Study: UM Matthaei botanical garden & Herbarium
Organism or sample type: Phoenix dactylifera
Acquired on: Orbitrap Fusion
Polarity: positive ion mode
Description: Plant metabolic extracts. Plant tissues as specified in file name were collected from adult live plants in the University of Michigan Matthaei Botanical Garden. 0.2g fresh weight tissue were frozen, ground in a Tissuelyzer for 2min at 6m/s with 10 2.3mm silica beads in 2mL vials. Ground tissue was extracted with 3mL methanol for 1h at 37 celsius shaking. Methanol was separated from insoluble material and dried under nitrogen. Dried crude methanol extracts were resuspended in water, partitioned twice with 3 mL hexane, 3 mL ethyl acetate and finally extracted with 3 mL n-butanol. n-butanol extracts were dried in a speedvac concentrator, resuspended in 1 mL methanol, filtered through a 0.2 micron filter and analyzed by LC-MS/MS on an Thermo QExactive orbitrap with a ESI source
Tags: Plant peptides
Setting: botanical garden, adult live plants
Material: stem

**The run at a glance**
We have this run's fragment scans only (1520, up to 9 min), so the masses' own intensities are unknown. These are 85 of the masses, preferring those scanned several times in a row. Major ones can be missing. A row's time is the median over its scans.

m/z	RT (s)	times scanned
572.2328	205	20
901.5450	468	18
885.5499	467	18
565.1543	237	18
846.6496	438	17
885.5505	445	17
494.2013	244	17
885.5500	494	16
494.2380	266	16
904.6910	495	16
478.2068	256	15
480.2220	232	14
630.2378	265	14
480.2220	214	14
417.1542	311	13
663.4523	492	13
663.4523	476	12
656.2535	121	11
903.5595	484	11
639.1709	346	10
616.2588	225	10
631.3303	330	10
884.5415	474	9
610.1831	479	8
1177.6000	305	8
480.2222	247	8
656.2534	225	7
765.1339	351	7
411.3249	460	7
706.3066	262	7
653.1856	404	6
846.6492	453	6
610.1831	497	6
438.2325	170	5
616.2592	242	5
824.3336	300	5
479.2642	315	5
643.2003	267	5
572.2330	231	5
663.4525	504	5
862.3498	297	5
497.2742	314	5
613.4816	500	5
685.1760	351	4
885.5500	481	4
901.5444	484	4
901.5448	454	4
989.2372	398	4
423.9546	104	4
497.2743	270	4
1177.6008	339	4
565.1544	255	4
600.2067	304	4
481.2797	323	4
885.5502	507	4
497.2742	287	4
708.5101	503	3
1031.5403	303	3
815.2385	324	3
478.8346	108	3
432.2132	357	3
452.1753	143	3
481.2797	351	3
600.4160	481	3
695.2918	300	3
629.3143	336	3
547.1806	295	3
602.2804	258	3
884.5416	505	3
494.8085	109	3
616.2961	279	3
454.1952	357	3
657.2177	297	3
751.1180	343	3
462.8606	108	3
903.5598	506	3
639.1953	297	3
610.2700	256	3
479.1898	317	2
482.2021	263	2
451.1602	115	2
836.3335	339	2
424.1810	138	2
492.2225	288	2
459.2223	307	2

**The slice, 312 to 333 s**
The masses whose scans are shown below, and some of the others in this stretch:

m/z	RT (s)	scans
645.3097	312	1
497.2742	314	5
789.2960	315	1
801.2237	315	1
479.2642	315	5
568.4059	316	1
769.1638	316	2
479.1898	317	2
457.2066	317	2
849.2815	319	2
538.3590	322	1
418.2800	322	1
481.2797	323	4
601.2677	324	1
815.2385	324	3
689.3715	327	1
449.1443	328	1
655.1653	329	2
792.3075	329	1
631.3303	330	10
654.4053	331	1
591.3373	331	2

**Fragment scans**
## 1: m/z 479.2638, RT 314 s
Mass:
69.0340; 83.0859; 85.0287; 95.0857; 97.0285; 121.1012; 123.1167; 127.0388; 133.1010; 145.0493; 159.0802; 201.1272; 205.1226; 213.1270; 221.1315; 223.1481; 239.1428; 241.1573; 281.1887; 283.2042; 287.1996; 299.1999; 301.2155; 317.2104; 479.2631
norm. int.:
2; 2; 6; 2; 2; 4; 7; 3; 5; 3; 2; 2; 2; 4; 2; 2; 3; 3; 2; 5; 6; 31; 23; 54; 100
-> Tentative composition C26H39O8+. Estimated probability 0.90.
Fragment ions:
m/z 85.0287 C4H5O2+
m/z 121.1012 C9H13+
m/z 123.1167 C9H15+
m/z 127.0388 C6H7O3+
m/z 133.1010 C10H13+
m/z 145.0493 C6H9O4+
m/z 159.0802 C11H11O+
m/z 205.1226 C13H17O2+
m/z 213.1270 C15H17O+
m/z 239.1428 C17H19O+
m/z 287.1996 C19H27O2+ (C7H12O6 lost)
m/z 299.1999 C20H27O2+ (C6H12O6 lost)
m/z 301.2155 C20H29O2+ (C6H10O6 lost)
m/z 317.2104 C20H29O3+ (C6H10O5 lost)
m/z 479.2631 C26H39O8+ precursor

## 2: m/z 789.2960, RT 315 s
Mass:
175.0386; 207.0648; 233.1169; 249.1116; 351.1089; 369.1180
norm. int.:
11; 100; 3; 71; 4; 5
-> The ion is C39H49O17+. Estimated probability 1.00. Class: Lignan glycosides.
Fragment ions:
m/z 175.0386 C10H7O3+
m/z 207.0648 C11H11O4+
m/z 249.1116 C14H17O4+
m/z 369.1180 C17H21O9+

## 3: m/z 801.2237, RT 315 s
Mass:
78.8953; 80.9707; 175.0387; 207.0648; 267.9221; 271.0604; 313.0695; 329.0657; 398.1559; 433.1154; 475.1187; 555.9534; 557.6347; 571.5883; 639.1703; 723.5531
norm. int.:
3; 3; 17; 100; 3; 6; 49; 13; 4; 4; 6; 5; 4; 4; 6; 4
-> [M+H]+ of C38H40O19; a weak lead is 6'''-O-Sinapoylsaponarin, COc1cc(C=CC(=O)OCC2OC(Oc3cc4oc(-c5ccc(O)cc5)cc(=O)c4c(O)c3C3OC(CO)C(O)C(O)C3O)C(O)C(O)C2O)cc(OC)c1O or something close to it. Estimated probability 0.52. Class: Flavonoids.
Fragment ions:
m/z 175.0387 C10H7O3+
m/z 207.0648 C11H11O4+
m/z 271.0604 C15H11O5+
m/z 313.0695 C17H13O6+
m/z 329.0657 C17H13O7+
m/z 639.1703 C32H31O14+ (C6H10O5 lost)
Ranked candidates for C38H40O19 [M+H]+:
6'''-O-Sinapoylsaponarin, COc1cc(C=CC(=O)OCC2OC(Oc3cc4oc(-c5ccc(O)cc5)cc(=O)c4c(O)c3C3OC(CO)C(O)C(O)C3O)C(O)C(O)C2O)cc(OC)c1O, p=0.10
2''-O-(6-sinapoylglucosyl)isovitexin, COc1cc(C=CC(=O)OCC2OC(OC3C(c4c(O)cc5oc(-c6ccc(O)cc6)cc(=O)c5c4O)OC(CO)C(O)C3O)C(O)C(O)C2O)cc(OC)c1O, p=0.07
not listed, p=0.83

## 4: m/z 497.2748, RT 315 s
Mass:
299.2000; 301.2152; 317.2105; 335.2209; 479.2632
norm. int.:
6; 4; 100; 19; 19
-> The ion is C26H41O9+. Estimated probability 0.96.
Fragment ions:
m/z 299.2000 C20H27O2+ (C6H14O7 lost)
m/z 317.2105 C20H29O3+ (C6H12O6 lost)
m/z 335.2209 C20H31O4+ (C6H10O5 lost)
m/z 479.2632 C26H39O8+ (H2O lost)

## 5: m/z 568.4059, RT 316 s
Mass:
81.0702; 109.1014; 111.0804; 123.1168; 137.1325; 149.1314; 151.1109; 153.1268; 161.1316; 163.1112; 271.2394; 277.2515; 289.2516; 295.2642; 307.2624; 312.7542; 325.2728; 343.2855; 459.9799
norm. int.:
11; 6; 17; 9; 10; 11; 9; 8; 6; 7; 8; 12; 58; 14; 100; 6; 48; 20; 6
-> Low-mass fragments fit 137.1325 C10H17+, 123.1168 C9H15+, 109.1014 C8H13+, 81.0702 C6H9+.

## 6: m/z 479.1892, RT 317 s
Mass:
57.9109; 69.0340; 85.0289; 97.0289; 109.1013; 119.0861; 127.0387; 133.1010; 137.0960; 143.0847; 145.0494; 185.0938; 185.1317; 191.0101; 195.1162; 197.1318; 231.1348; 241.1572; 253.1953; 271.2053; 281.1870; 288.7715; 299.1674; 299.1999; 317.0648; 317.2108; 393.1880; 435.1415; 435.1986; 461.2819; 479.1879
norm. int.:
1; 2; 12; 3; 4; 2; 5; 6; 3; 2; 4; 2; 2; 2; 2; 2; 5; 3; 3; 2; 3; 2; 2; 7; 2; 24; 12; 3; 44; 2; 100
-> Tentative composition C22H32NaO10+. Estimated probability 0.56.
Fragment ions:
m/z 69.0340 C4H5O+
m/z 85.0289 C4H5O2+
m/z 97.0289 C5H5O2+
m/z 109.1013 C8H13+
m/z 119.0861 C9H11+
m/z 127.0387 C6H7O3+
m/z 133.1010 C10H13+
m/z 137.0960 C9H13O+
m/z 145.0494 C6H9O4+
m/z 185.0938 C11H14NaO+
m/z 185.1317 C14H17+
m/z 195.1162 C15H15+
m/z 197.1318 C15H17+
m/z 231.1348 C13H20NaO2+
m/z 241.1572 C15H22NaO+
m/z 253.1953 C19H25+
m/z 271.2053 C19H27O+
m/z 281.1870 C18H26NaO+ (C4H6O9 lost)
m/z 317.0648 C14H14NaO7+ (C8H18O3 lost)
m/z 317.2108 C20H29O3+ (C2H3NaO7 lost)
m/z 393.1880 C19H30NaO7+ (C3H2O3 lost)
m/z 435.1986 C21H32NaO8+ (CO2 lost)
m/z 479.1879 C22H32NaO10+ precursor

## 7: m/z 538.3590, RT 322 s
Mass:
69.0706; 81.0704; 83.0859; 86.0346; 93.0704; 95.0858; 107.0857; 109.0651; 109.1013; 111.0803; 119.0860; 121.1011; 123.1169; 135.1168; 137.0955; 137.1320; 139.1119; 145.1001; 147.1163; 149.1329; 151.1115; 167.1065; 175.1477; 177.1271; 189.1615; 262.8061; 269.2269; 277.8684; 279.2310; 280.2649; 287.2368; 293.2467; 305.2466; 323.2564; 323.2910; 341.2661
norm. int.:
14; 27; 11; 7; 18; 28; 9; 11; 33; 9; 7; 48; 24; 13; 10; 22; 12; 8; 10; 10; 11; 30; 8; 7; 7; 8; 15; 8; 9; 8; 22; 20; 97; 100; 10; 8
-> Low-mass fragments fit 149.1329 C11H17+, 147.1163 C11H15+, 139.1119 C9H15O+, 137.1320 C10H17+, 135.1168 C10H15+, 123.1169 C9H15+, 121.1011 C9H13+, 119.0860 C9H11+, 109.1013 C8H13+, 109.0651 C7H9O+, 107.0857 C8H11+, 95.0858 C7H11+, 93.0704 C7H9+, 83.0859 C6H11+, 81.0704 C6H9+, 69.0706 C5H9+.

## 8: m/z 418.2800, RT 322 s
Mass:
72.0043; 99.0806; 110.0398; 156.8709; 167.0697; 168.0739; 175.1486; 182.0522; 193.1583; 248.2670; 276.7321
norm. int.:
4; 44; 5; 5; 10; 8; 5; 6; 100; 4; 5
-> The ion is C21H40NO7+. A better scan would help confirm this. Estimated probability 0.97.
Fragment ions:
m/z 99.0806 C6H11O+
m/z 167.0697 C9H11O3+
m/z 175.1486 C13H19+
m/z 193.1583 C13H21O+

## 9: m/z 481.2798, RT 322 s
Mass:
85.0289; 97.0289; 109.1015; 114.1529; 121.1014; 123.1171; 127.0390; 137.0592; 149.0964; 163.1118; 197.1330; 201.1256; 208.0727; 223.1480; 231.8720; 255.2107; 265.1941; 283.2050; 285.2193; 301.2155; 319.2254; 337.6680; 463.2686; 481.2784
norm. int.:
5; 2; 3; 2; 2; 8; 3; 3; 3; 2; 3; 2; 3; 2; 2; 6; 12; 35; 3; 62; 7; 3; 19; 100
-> The ion is C26H41O8+. Estimated probability 0.94.
Fragment ions:
m/z 85.0289 C4H5O2+
m/z 109.1015 C8H13+
m/z 123.1171 C9H15+
m/z 127.0390 C6H7O3+
m/z 137.0592 C8H9O2+
m/z 149.0964 C10H13O+
m/z 197.1330 C15H17+
m/z 255.2107 C19H27+
m/z 283.2050 C20H27O+ (C6H14O7 lost)
m/z 301.2155 C20H29O2+ (C6H12O6 lost)
m/z 319.2254 C20H31O3+ (C6H10O5 lost)
m/z 463.2686 C26H39O7+ (H2O lost)
m/z 481.2784 C26H41O8+ precursor

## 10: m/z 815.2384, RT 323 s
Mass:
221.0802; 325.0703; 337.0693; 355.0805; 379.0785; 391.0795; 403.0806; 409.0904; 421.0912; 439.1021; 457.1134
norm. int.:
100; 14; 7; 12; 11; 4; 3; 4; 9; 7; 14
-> [M+H]+ of C39H42O19; a weak lead is Spinosin 6'''-(E)-sinapoyl ester, COc1cc(C=CC(=O)OCC2OC(OC3C(c4c(OC)cc5oc(-c6ccc(O)cc6)cc(=O)c5c4O)OC(CO)C(O)C3O)C(O)C(O)C2O)cc(OC)c1O or something close to it. Estimated probability 0.51. Class: Flavonoids.
Fragment ions:
m/z 221.0802 C12H13O4+
m/z 325.0703 C18H13O6+
m/z 337.0693 C19H13O6+
m/z 355.0805 C19H15O7+
m/z 409.0904 C22H17O8+
m/z 421.0912 C23H17O8+
m/z 439.1021 C23H19O9+
m/z 457.1134 C23H21O10+

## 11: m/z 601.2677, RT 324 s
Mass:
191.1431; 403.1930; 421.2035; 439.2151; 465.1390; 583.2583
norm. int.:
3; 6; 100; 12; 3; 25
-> Ranked ion formulas (unconfirmed): C32H42ClN2O7+, score 0.14. Precursor loses H2O to 583.2583, C6H10O5 to 439.2151, C6H12O6 to 421.2035.

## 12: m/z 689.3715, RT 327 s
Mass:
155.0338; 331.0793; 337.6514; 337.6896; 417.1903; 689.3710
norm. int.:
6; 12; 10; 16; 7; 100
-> Tentative composition C38H55O11+. What was isolated is the M+2 isotope of that ion.

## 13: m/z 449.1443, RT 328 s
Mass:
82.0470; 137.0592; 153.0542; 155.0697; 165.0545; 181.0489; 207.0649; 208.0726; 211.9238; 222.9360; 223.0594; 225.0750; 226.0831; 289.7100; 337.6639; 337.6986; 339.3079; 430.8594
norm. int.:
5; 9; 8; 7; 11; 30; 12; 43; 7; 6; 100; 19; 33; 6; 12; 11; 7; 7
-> C22H25O10+; most likely C22H24O10 as [M+H]+. No structure assigned. Estimated probability 0.83. Class: Organooxygen compounds.
Fragment ions:
m/z 137.0592 C8H9O2+
m/z 153.0542 C8H9O3+
m/z 155.0697 C8H11O3+
m/z 165.0545 C9H9O3+
m/z 181.0489 C9H9O4+
m/z 207.0649 C11H11O4+
m/z 208.0726 C11H12O4+•
m/z 223.0594 C11H11O5+
m/z 225.0750 C11H13O5+
m/z 226.0831 C11H14O5+•
Ranked candidates for C22H24O10 [M+H]+:
COc1cc(C(=O)C(CO)Oc2c(OC)cc(C=CC(=O)O)cc2OC)cc(OC)c1O (in silico), p=0.15
not listed, p=0.85

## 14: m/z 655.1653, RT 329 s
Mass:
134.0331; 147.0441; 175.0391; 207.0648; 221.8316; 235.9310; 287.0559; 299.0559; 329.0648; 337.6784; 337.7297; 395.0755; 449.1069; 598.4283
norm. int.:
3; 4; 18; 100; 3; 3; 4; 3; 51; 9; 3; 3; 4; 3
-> C32H31O15+; most likely C32H30O15 as [M+H]+. No structure assigned. Estimated probability 0.98. Class: Flavonoids.
Fragment ions:
m/z 175.0391 C10H7O3+
m/z 207.0648 C11H11O4+
m/z 329.0648 C17H13O7+
Ranked candidates for C32H30O15 [M+H]+:
COc1cc(C=CC(=O)OC2C(c3c(O)cc4oc(-c5ccc(O)c(O)c5)cc(=O)c4c3O)OC(CO)C(O)C2O)cc(OC)c1O (in silico), p=0.16
COc1cc(C=CC(=O)Oc2cc3oc(-c4ccc(O)c(O)c4)cc(=O)c3c(O)c2C2OC(CO)C(O)C(O)C2O)cc(OC)c1O (in silico), p=0.05
not listed, p=0.79

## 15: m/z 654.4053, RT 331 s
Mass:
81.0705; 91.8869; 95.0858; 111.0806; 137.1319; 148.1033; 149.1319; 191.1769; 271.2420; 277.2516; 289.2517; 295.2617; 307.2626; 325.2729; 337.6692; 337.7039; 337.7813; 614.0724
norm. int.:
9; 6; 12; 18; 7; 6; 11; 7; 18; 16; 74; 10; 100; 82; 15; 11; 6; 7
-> Low-mass fragments fit 149.1319 C11H17+, 137.1319 C10H17+, 111.0806 C7H11O+, 95.0858 C7H11+, 81.0705 C6H9+.

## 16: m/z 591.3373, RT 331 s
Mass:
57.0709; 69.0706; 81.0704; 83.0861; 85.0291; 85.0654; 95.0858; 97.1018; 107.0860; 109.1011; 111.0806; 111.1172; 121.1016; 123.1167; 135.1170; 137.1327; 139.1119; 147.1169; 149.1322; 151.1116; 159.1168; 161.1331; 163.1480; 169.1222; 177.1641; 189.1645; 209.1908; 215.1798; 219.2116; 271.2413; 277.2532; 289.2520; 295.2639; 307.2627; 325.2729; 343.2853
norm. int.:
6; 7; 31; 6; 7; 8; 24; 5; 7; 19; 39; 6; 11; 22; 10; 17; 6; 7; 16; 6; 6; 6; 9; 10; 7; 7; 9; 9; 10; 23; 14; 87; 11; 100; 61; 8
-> Ranked ion formulas (unconfirmed): C29H51O12+, score 0.70. The first would be C29H50O12 as [M+H]+. If C29H51O12+: assigned product ions: 343.2853 C20H39O4+, 325.2729 C20H37O3+, 307.2627 C20H35O2+, 295.2639 C19H35O2+, 289.2520 C20H33O+, 277.2532 C19H33O+, 271.2413 C20H31+, 219.2116 C16H27+, 215.1798 C16H23+, 209.1908 C14H25O+, 189.1645 C14H21+, 177.1641 C13H21+, 169.1222 C10H17O2+, 163.1480 C12H19+, 161.1331 C12H17+, 159.1168 C12H15+, 151.1116 C10H15O+, 149.1322 C11H17+, 147.1169 C11H15+, 139.1119 C9H15O+, 137.1327 C10H17+, 135.1170 C10H15+, 123.1167 C9H15+, 121.1016 C9H13+, 111.1172 C8H15+, 111.0806 C7H11O+, 109.1011 C8H13+, 107.0860 C8H11+, 97.1018 C7H13+, 95.0858 C7H11+, 85.0654 C5H9O+, 85.0291 C4H5O2+, 83.0861 C6H11+, 81.0704 C6H9+, 69.0706 C5H9+, 57.0709 C4H9+.

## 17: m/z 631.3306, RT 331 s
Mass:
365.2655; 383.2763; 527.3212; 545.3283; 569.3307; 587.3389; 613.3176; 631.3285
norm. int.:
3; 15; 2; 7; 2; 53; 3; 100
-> C29H52NaO13+; most likely C29H52O13 as [M+Na]+. No structure assigned. Estimated probability 0.83.
Fragment ions:
m/z 365.2655 C20H38NaO4+
m/z 383.2763 C20H40NaO5+
m/z 545.3283 C26H50NaO10+ (C3H2O3 lost)
m/z 569.3307 C28H50NaO10+ (CH2O3 lost)
m/z 587.3389 C28H52NaO11+ (CO2 lost)
m/z 613.3176 C29H50NaO12+ (H2O lost)
m/z 631.3285 C29H52NaO13+ precursor

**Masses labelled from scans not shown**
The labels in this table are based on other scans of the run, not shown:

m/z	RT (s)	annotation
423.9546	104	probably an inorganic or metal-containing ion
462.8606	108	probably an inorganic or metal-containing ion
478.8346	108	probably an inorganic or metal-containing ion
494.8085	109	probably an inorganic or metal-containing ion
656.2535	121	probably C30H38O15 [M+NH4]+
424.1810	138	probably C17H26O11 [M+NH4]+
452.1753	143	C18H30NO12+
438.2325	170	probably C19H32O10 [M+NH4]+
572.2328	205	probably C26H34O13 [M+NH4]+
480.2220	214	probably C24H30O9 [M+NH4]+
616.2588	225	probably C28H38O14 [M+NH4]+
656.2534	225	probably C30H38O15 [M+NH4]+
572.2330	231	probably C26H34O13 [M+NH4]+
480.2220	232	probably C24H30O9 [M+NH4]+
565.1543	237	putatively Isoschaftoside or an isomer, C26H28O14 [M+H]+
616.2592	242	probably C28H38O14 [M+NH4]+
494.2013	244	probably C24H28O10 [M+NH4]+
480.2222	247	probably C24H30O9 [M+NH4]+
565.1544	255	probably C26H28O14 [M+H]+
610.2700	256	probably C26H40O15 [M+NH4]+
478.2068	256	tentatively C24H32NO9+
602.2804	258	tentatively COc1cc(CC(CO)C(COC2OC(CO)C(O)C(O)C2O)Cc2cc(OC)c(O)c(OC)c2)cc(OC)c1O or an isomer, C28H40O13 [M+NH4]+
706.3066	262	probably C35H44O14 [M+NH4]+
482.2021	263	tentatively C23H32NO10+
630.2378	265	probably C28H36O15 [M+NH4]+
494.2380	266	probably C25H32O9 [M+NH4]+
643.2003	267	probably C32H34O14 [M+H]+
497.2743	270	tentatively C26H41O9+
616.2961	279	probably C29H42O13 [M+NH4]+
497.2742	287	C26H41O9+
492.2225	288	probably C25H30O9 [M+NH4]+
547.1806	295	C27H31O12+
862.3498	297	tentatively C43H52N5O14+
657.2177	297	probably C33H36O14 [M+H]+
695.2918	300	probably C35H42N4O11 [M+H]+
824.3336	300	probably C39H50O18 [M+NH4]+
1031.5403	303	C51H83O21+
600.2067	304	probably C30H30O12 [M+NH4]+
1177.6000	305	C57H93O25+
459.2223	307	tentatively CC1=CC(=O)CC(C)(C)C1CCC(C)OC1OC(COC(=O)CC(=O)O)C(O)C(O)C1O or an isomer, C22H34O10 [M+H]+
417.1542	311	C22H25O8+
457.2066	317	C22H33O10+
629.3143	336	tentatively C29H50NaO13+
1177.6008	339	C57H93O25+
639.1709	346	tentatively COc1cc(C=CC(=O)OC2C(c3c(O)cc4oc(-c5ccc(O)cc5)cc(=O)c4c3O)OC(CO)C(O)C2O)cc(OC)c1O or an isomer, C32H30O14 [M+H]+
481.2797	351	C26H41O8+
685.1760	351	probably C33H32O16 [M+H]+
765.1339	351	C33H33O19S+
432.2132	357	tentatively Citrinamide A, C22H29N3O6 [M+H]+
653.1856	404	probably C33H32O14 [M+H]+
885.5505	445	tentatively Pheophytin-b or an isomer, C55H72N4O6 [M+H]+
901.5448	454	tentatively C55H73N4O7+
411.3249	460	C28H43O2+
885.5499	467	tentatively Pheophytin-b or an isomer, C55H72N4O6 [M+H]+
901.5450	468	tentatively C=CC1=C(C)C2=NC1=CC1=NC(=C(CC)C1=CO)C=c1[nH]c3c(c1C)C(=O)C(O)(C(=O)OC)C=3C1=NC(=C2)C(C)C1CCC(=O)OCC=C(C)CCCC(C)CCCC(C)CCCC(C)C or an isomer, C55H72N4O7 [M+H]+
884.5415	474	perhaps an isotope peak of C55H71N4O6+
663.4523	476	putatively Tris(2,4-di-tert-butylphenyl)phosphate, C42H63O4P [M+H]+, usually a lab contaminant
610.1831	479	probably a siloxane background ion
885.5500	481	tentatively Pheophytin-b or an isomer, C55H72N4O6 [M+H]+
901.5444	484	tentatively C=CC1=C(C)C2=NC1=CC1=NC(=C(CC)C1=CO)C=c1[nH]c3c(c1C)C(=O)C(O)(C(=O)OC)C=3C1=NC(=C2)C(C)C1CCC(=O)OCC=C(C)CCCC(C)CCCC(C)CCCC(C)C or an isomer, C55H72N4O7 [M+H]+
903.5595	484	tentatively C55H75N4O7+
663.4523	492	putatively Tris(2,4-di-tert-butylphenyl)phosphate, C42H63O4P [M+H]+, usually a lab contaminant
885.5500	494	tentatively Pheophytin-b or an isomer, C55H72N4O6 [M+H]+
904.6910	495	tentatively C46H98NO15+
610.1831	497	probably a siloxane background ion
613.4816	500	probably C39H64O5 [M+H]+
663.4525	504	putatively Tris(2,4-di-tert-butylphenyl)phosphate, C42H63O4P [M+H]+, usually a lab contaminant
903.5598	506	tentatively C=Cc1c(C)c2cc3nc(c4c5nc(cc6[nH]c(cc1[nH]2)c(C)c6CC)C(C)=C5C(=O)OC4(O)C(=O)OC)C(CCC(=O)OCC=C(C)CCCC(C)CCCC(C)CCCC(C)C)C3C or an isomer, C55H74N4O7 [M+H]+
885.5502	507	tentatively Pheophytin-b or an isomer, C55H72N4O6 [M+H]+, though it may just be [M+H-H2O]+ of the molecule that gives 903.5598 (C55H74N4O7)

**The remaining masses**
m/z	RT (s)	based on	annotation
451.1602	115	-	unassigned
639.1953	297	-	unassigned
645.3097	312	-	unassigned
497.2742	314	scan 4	C26H41O9+
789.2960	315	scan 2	C39H49O17+
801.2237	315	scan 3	tentatively 6'''-O-Sinapoylsaponarin or an isomer, C38H40O19 [M+H]+
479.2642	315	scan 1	tentatively C26H39O8+
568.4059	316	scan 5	unassigned
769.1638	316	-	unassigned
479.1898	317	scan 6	tentatively C22H32NaO10+
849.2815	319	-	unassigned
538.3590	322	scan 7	unassigned
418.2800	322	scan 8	probably C21H40NO7+
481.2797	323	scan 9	C26H41O8+
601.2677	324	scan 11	unassigned
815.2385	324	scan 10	tentatively Spinosin 6'''-(E)-sinapoyl ester or an isomer, C39H42O19 [M+H]+
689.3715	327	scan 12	perhaps an isotope peak of C38H55O11+
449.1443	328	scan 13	probably C22H24O10 [M+H]+
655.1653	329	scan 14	probably C32H30O15 [M+H]+
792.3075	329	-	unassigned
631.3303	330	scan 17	probably C29H52O13 [M+Na]+
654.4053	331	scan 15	unassigned
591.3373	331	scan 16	unassigned
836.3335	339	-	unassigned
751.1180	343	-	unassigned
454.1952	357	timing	probably [M+Na]+ of the molecule that gives 432.2132 (tentatively Citrinamide A)
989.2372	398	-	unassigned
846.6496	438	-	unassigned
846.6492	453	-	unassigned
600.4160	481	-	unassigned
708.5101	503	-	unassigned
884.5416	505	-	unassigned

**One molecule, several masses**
- At 357 s, 2 masses probably come from one molecule, tentatively Citrinamide A (C22H29N3O6): 432.2132 [M+H]+ and 454.1952 [M+Na]+.